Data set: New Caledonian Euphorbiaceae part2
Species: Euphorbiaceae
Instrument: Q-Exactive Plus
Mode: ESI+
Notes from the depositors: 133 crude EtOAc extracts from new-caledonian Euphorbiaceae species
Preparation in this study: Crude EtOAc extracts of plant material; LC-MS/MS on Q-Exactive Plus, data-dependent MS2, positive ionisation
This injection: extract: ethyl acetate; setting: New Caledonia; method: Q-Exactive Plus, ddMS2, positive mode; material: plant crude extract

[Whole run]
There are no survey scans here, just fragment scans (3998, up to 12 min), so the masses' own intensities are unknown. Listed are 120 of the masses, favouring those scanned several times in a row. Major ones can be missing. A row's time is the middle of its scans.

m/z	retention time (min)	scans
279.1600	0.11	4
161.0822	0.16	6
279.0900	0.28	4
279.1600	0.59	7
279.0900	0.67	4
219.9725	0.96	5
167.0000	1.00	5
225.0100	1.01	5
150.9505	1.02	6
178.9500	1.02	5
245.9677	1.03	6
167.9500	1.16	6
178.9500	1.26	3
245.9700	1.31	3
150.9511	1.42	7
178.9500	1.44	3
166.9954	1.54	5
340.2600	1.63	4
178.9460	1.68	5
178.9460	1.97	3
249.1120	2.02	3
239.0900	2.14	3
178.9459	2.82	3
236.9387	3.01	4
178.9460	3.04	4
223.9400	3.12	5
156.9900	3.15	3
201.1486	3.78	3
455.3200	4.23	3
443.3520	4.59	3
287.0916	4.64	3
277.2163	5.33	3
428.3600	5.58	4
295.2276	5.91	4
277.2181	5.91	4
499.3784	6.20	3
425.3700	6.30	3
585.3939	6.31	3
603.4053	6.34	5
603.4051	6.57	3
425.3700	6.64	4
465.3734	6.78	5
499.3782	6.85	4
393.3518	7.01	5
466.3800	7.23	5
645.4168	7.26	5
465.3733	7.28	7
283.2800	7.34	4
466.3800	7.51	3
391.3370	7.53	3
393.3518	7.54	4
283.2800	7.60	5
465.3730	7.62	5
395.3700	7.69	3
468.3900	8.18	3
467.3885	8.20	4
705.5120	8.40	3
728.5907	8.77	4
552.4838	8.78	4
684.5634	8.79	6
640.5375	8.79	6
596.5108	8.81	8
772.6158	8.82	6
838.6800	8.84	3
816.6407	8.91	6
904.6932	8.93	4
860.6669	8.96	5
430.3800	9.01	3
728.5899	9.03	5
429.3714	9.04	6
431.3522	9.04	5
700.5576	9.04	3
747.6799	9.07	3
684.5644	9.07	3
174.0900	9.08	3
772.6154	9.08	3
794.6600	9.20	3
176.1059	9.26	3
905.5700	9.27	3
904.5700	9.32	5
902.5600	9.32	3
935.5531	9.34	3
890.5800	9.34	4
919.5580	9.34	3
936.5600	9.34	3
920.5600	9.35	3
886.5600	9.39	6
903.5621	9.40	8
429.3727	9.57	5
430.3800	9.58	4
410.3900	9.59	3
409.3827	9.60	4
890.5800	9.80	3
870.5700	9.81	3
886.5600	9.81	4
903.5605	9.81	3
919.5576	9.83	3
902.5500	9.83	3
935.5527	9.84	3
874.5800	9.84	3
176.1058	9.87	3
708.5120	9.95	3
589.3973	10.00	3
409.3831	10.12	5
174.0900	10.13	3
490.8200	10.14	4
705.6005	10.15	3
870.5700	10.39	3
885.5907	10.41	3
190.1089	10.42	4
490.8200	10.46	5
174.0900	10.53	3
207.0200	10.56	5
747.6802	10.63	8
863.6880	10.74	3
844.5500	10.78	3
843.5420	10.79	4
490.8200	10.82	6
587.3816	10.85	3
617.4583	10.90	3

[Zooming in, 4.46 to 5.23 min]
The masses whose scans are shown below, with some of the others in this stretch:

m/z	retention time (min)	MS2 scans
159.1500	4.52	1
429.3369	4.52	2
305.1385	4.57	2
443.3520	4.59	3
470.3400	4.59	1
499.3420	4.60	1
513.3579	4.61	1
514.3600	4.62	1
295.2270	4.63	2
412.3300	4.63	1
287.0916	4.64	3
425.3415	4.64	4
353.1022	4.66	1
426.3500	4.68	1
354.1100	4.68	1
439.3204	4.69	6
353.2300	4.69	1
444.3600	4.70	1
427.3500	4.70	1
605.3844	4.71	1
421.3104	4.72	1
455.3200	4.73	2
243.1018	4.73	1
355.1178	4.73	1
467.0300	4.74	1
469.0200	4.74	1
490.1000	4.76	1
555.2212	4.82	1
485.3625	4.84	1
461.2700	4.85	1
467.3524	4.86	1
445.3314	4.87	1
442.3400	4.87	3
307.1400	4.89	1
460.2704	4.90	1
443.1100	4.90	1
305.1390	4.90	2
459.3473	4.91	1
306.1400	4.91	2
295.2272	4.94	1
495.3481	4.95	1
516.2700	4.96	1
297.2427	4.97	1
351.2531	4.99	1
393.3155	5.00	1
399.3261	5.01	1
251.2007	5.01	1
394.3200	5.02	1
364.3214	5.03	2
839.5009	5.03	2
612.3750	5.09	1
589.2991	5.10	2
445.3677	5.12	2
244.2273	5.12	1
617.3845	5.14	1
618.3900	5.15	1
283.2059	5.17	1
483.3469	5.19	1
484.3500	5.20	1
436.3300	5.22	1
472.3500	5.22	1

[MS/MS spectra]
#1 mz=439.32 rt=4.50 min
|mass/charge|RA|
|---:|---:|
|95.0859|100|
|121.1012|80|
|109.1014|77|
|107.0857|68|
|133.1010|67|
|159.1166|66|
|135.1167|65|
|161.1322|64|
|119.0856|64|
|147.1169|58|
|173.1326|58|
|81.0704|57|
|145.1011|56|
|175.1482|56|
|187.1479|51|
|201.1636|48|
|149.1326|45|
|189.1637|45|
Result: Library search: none. Formula: undetermined. Low-mass fragments fit 119.0856 C9H11+, 109.1014 C8H13+, 107.0857 C8H11+, 95.0859 C7H11+, 81.0704 C6H9+.

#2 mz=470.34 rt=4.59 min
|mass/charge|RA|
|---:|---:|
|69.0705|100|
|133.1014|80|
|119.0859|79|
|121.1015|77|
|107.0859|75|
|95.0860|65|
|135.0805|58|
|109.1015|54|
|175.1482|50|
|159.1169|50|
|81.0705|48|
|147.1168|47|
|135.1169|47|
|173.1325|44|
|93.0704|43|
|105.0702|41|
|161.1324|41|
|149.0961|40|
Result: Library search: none. Formula: undetermined. Low-mass fragments fit 119.0859 C9H11+, 109.1015 C8H13+, 107.0859 C8H11+, 105.0702 C8H9+, 95.0860 C7H11+, 93.0704 C7H9+, 81.0705 C6H9+, 69.0705 C5H9+.

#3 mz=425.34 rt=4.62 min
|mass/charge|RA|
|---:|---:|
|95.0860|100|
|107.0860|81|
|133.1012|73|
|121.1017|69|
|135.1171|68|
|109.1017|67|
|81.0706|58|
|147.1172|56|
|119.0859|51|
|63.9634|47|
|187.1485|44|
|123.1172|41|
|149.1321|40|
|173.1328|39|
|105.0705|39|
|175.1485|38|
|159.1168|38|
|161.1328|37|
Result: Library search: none. Formula: undetermined. Low-mass fragments fit 119.0859 C9H11+, 109.1017 C8H13+, 107.0860 C8H11+, 105.0705 C8H9+, 95.0860 C7H11+, 81.0706 C6H9+.

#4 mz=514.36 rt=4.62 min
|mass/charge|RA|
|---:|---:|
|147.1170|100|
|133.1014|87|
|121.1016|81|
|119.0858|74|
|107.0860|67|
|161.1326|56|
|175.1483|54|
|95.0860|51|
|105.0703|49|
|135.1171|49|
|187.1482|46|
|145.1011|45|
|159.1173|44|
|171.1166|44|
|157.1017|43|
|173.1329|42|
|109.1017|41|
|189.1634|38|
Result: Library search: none. Formula: undetermined. Low-mass fragments fit 171.1166 C13H15+, 157.1017 C12H13+, 119.0858 C9H11+, 109.1017 C8H13+, 107.0860 C8H11+, 105.0703 C8H9+, 95.0860 C7H11+.

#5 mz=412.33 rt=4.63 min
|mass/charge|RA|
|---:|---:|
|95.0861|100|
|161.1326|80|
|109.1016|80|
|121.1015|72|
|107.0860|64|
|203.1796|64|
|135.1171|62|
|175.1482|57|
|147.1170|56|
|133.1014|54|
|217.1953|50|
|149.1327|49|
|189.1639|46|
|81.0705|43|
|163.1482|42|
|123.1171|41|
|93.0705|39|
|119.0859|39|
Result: The ion is C28H43O2+. What was isolated is the M+1 isotope of that ion.

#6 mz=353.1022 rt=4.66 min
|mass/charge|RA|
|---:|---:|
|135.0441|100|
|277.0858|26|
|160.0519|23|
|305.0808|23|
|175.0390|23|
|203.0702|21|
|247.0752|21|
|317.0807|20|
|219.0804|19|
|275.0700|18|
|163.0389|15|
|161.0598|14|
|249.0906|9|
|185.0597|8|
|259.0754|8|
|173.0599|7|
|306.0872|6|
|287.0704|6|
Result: Formula C20H16O6, ion [M+H]+. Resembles Savinin (O=C1OCC(Cc2ccc3c(c2)OCO3)C1=Cc1ccc2c(c1)OCO2) but not peak for peak; possibly an isomer. Class: Furanoid lignans.
Peak assignments:
- 317.0807 C20H13O4+ (loss of 2 H2O)
- 305.0808 C19H13O4+ (loss of CH4O2)
- 287.0704 C19H11O3+
- 277.0858 C18H13O3+ (loss of C2H4O3)
- 275.0700 C18H11O3+ (loss of C2H6O3)
- 259.0754 C18H11O2+ (loss of C2H6O4)
- 249.0906 C17H13O2+ (loss of C3H4O4)
- 247.0752 C17H11O2+ (loss of C3H6O4)
- 219.0804 C16H11O+ (loss of C4H6O5)
- 185.0597 C12H9O2+ (loss of C8H8O4)
- 175.0390 C10H7O3+ (loss of C10H10O3)
- 173.0599 C11H9O2+ (loss of C9H8O4)
- 163.0389 C9H7O3+ (loss of C11H10O3)
- 161.0598 C10H9O2+ (loss of C10H8O4)
- 160.0519 C10H8O2+•
- 135.0441 C8H7O2+

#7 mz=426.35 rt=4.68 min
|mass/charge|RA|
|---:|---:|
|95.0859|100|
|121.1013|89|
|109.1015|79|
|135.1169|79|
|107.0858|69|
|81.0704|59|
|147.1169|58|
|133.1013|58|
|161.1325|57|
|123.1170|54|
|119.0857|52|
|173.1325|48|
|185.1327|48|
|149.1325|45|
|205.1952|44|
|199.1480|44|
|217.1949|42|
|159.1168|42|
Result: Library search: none. Formula: undetermined. Low-mass fragments fit 119.0857 C9H11+, 109.1015 C8H13+, 107.0858 C8H11+, 95.0859 C7H11+, 81.0704 C6H9+.

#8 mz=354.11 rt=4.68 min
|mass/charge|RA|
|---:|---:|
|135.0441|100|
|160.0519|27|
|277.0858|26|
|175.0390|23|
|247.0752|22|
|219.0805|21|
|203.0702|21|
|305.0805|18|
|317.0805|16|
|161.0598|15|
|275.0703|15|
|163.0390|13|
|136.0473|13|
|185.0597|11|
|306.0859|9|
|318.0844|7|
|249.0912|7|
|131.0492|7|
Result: Reads as calcium adduct ion (CaC14H22N2O6+).

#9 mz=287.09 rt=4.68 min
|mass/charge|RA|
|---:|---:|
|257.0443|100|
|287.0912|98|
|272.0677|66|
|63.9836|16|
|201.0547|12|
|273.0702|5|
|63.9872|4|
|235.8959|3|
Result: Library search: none. Formula: undetermined.

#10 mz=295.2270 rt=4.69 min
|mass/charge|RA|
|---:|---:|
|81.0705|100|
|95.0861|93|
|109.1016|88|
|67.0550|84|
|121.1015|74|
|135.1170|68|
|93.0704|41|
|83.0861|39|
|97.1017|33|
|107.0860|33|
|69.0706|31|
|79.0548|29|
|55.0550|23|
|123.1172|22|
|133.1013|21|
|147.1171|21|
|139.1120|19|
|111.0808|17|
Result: [M+H]+ of C18H30O3. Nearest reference: FA 18:3;O; the fit is partial. (fatty acid).
Peak assignments:
- 109.1016 C8H13+ (loss of C10H18O3)
- 107.0860 C8H11+ (loss of C10H20O3)
- 97.1017 C7H13+ (loss of C11H18O3)
- 95.0861 C7H11+
- 93.0704 C7H9+
- 83.0861 C6H11+
- 81.0705 C6H9+
- 79.0548 C6H7+
- 69.0706 C5H9+
- 67.0550 C5H7+
- 55.0550 C4H7+

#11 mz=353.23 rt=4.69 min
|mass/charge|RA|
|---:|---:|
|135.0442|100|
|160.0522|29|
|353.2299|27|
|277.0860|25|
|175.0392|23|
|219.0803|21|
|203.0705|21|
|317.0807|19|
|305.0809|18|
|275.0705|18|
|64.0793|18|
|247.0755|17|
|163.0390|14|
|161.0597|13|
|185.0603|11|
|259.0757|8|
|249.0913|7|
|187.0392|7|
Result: Likely metal adduct ion.

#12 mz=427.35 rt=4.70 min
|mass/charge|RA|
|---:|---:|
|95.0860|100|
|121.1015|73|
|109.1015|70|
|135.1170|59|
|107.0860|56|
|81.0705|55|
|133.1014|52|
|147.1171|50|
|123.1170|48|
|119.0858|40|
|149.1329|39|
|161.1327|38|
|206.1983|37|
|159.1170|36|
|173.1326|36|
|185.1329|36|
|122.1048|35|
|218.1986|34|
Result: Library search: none. Formula: undetermined. Low-mass fragments fit 119.0858 C9H11+, 109.1015 C8H13+, 107.0860 C8H11+, 95.0860 C7H11+, 81.0705 C6H9+.

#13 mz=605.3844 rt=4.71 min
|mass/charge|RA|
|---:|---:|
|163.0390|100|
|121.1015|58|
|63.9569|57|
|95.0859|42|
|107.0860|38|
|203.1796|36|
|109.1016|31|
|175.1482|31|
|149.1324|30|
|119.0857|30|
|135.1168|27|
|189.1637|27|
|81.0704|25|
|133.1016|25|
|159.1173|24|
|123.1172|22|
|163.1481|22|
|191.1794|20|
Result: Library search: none. Formula: undetermined. Low-mass fragments fit 119.0857 C9H11+, 109.1016 C8H13+, 107.0860 C8H11+, 95.0859 C7H11+, 81.0704 C6H9+.

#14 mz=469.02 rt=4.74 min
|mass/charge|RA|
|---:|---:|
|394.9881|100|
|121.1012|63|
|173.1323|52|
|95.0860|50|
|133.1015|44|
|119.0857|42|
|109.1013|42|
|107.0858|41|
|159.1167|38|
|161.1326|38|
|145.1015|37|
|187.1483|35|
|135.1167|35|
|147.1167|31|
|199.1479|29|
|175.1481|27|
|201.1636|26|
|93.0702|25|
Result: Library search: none. Formula: undetermined. Low-mass fragments fit 119.0857 C9H11+, 109.1013 C8H13+, 107.0858 C8H11+, 95.0860 C7H11+, 93.0702 C7H9+.

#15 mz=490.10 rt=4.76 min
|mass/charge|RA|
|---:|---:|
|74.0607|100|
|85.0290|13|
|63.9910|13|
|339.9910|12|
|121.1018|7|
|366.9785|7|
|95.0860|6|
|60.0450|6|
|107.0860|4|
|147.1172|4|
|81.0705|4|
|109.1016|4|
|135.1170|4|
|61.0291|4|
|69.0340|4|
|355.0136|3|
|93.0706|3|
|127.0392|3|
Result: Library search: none. Formula: undetermined. Low-mass fragments fit 95.0860 C7H11+, 85.0290 C4H5O2+, 74.0607 C3H8NO+, 60.0450 C2H6NO+.

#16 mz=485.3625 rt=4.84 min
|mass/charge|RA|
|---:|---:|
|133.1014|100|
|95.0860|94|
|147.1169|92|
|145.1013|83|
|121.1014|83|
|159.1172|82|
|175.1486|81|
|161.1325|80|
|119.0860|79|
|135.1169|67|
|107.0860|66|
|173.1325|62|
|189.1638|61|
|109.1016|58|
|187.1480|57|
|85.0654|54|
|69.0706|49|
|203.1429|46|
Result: C31H48O4, [M+H]+: COC(=O)C1(C)CCC2(C)CCC3(C)C(=C2C1)CC(=O)C1C2(C)CCC(O)C(C)(C)C2CCC13C or an isomer (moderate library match). Alternative with the same formula: Methyl glycyrrhetinate (COC(=O)C1(C)CCC2(C)CCC3(C)C(=CC(=O)C4C5(C)CCC(O)C(C)(C)C5CCC43C)C2C1).
Peak assignments:
- 189.1638 C14H21+
- 119.0860 C9H11+
- 109.1016 C8H13+
- 107.0860 C8H11+
- 95.0860 C7H11+
- 69.0706 C5H9+

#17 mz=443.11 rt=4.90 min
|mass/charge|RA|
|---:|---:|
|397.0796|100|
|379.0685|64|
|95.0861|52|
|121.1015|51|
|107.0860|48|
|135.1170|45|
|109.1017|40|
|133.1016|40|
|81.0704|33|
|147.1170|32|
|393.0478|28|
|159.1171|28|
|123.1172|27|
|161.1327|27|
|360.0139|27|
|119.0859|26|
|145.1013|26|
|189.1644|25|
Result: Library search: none. Formula: undetermined. Low-mass fragments fit 119.0859 C9H11+, 109.1017 C8H13+, 107.0860 C8H11+, 95.0861 C7H11+, 81.0704 C6H9+.

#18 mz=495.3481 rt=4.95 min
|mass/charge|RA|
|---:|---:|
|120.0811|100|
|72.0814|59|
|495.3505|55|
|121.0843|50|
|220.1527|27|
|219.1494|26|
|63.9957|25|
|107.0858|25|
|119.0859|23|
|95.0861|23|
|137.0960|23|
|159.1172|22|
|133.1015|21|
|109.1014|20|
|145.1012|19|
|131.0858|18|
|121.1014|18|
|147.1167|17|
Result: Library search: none. Formula: undetermined. Low-mass fragments fit 131.0858 C10H11+, 120.0811 C8H10N+, 119.0859 C9H11+, 109.1014 C8H13+, 107.0858 C8H11+, 95.0861 C7H11+, 72.0814 C4H10N+.

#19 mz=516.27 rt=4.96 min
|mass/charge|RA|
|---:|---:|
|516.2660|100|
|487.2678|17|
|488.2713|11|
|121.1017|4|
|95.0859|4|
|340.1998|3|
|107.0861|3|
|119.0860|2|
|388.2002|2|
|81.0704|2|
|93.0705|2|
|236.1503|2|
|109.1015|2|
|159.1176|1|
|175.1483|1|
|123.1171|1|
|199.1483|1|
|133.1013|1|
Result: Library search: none. Formula: undetermined. Low-mass fragments fit 119.0860 C9H11+, 109.1015 C8H13+, 107.0861 C8H11+, 95.0859 C7H11+, 93.0705 C7H9+, 81.0704 C6H9+.

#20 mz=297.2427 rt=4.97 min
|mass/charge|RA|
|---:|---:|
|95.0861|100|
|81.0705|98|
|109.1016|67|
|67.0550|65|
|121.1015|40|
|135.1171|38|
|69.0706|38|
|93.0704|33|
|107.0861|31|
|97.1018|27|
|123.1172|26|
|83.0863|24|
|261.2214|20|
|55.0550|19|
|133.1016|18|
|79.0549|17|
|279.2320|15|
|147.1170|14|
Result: Lipid FA 18:1;O2 (C18H34O4, [M+H-H2O]+), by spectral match. Compound class: fatty acid.
Peak assignments:
- 279.2320 C18H31O2+ (loss of H2O)
- 261.2214 C18H29O+ (loss of 2 H2O)
- 109.1016 C8H13+ (loss of C10H20O3)
- 107.0861 C8H11+ (loss of C10H22O3)
- 97.1018 C7H13+
- 95.0861 C7H11+
- 93.0704 C7H9+
- 83.0863 C6H11+
- 81.0705 C6H9+
- 79.0549 C6H7+
- 69.0706 C5H9+
- 67.0550 C5H7+
- 55.0550 C4H7+

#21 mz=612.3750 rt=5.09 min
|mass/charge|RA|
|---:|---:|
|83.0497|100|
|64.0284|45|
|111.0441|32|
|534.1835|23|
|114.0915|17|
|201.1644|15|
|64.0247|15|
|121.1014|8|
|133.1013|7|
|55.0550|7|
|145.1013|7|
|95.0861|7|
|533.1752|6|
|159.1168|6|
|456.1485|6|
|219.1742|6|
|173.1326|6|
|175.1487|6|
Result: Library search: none. Formula: undetermined. Low-mass fragments fit 114.0915 C6H12NO+, 95.0861 C7H11+, 83.0497 C5H7O+, 55.0550 C4H7+.

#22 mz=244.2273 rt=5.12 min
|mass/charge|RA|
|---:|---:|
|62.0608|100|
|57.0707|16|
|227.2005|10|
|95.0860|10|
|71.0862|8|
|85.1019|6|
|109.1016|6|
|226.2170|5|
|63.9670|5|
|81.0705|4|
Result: [M+H]+, C14H29NO2, CCCCCCCCCCCC(=O)NCCO, N-lauroylethanolamine [level 2] Lipid shorthand: NAE 12:0. The spectrum does not place double bonds or branches. Compound class: Organic nitrogen compounds / Organonitrogen compounds.
Peak assignments:
- 227.2005 C14H27O2+ (loss of NH3)
- 226.2170 C14H28NO+ (loss of H2O)
- 109.1016 C8H13+
- 95.0860 C7H11+
- 85.1019 C6H13+ (loss of C8H17NO2)
- 81.0705 C6H9+
- 71.0862 C5H11+ (loss of C9H19NO2)
- 62.0608 C2H8NO+ (loss of C12H22O)
- 57.0707 C4H9+ (loss of C10H21NO2)

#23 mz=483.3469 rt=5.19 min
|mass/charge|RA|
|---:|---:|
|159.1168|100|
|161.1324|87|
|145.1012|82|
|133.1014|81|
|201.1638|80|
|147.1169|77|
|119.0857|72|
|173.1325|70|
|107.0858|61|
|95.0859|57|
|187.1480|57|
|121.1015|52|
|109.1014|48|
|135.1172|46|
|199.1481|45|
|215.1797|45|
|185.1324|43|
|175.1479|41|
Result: Level 3: C31H46O4 | [M+H]+ | COC(=O)C1(C)CCC2(C)CCC3(C)C(=CC(=O)C4C5(C)CCC(=O)C(C)(C)C5CCC43C)C2C1 or isomer Ambiguous: COC(=O)C1(C)CCC2(C)CCC3(C)C(=C2C1)CC(=O)C1C2(C)CCC(=O)C(C)(C)C2CCC13C fits too. (Lipids and lipid-like molecules / Prenol lipids).
Peak assignments:
- 199.1481 C15H19+
- 119.0857 C9H11+
- 109.1014 C8H13+
- 107.0858 C8H11+
- 95.0859 C7H11+

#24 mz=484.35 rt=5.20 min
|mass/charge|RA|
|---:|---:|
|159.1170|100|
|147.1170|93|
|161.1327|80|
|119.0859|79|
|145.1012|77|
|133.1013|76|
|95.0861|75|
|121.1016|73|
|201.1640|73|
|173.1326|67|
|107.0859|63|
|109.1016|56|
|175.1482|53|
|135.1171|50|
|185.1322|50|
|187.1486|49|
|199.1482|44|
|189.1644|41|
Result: The ion is C31H47O4+. What was isolated is the M+1 isotope of that ion.

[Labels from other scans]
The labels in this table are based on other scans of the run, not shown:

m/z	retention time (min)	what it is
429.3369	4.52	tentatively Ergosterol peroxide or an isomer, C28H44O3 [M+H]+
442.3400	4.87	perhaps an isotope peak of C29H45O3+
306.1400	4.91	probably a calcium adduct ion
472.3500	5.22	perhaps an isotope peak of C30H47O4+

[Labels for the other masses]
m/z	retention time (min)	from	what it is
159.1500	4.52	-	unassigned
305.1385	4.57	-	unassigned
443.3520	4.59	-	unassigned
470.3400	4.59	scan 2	unassigned
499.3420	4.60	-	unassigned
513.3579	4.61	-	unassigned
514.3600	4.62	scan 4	unassigned
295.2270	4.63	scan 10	tentatively FA 18:3;O or an isomer, C18H30O3 [M+H]+
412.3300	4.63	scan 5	perhaps an isotope peak of C28H43O2+
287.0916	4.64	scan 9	unassigned
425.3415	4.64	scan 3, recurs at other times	unassigned (perhaps background, or a peak's tail)
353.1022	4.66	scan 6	tentatively Savinin or an isomer, C20H16O6 [M+H]+
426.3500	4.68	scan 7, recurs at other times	unassigned (perhaps background, or a peak's tail)
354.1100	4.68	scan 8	probably a calcium adduct ion
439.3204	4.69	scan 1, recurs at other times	unassigned (perhaps background, or a peak's tail)
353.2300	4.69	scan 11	probably a metal adduct ion
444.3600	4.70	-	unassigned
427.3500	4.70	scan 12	unassigned
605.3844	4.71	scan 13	unassigned
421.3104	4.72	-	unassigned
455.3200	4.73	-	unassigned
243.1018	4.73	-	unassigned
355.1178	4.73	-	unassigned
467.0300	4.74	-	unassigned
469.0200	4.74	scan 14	unassigned
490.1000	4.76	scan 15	unassigned
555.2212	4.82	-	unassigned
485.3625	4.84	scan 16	tentatively COC(=O)C1(C)CCC2(C)CCC3(C)C(=C2C1)CC(=O)C1C2(C)CCC(O)C(C)(C)C2CCC13C or an isomer, C31H48O4 [M+H]+
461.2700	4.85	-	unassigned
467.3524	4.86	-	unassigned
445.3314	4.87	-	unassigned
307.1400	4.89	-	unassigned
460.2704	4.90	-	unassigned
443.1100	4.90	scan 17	unassigned
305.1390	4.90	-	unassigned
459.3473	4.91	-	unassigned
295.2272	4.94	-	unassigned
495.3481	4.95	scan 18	unassigned
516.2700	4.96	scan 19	unassigned
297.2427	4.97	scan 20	putatively FA 18:1;O2, C18H34O4 [M+H-H2O]+
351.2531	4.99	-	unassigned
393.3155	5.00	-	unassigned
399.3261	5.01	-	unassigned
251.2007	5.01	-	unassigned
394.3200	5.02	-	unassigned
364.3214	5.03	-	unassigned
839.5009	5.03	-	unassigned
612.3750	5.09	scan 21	unassigned
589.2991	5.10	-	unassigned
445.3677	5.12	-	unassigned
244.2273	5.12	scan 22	putatively N-lauroylethanolamine or an isomer, C14H29NO2 [M+H]+
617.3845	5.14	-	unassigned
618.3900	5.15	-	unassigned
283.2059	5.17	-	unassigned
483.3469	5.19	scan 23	tentatively COC(=O)C1(C)CCC2(C)CCC3(C)C(=CC(=O)C4C5(C)CCC(=O)C(C)(C)C5CCC43C)C2C1 or an isomer, C31H46O4 [M+H]+
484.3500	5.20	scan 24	perhaps an isotope peak of C31H47O4+
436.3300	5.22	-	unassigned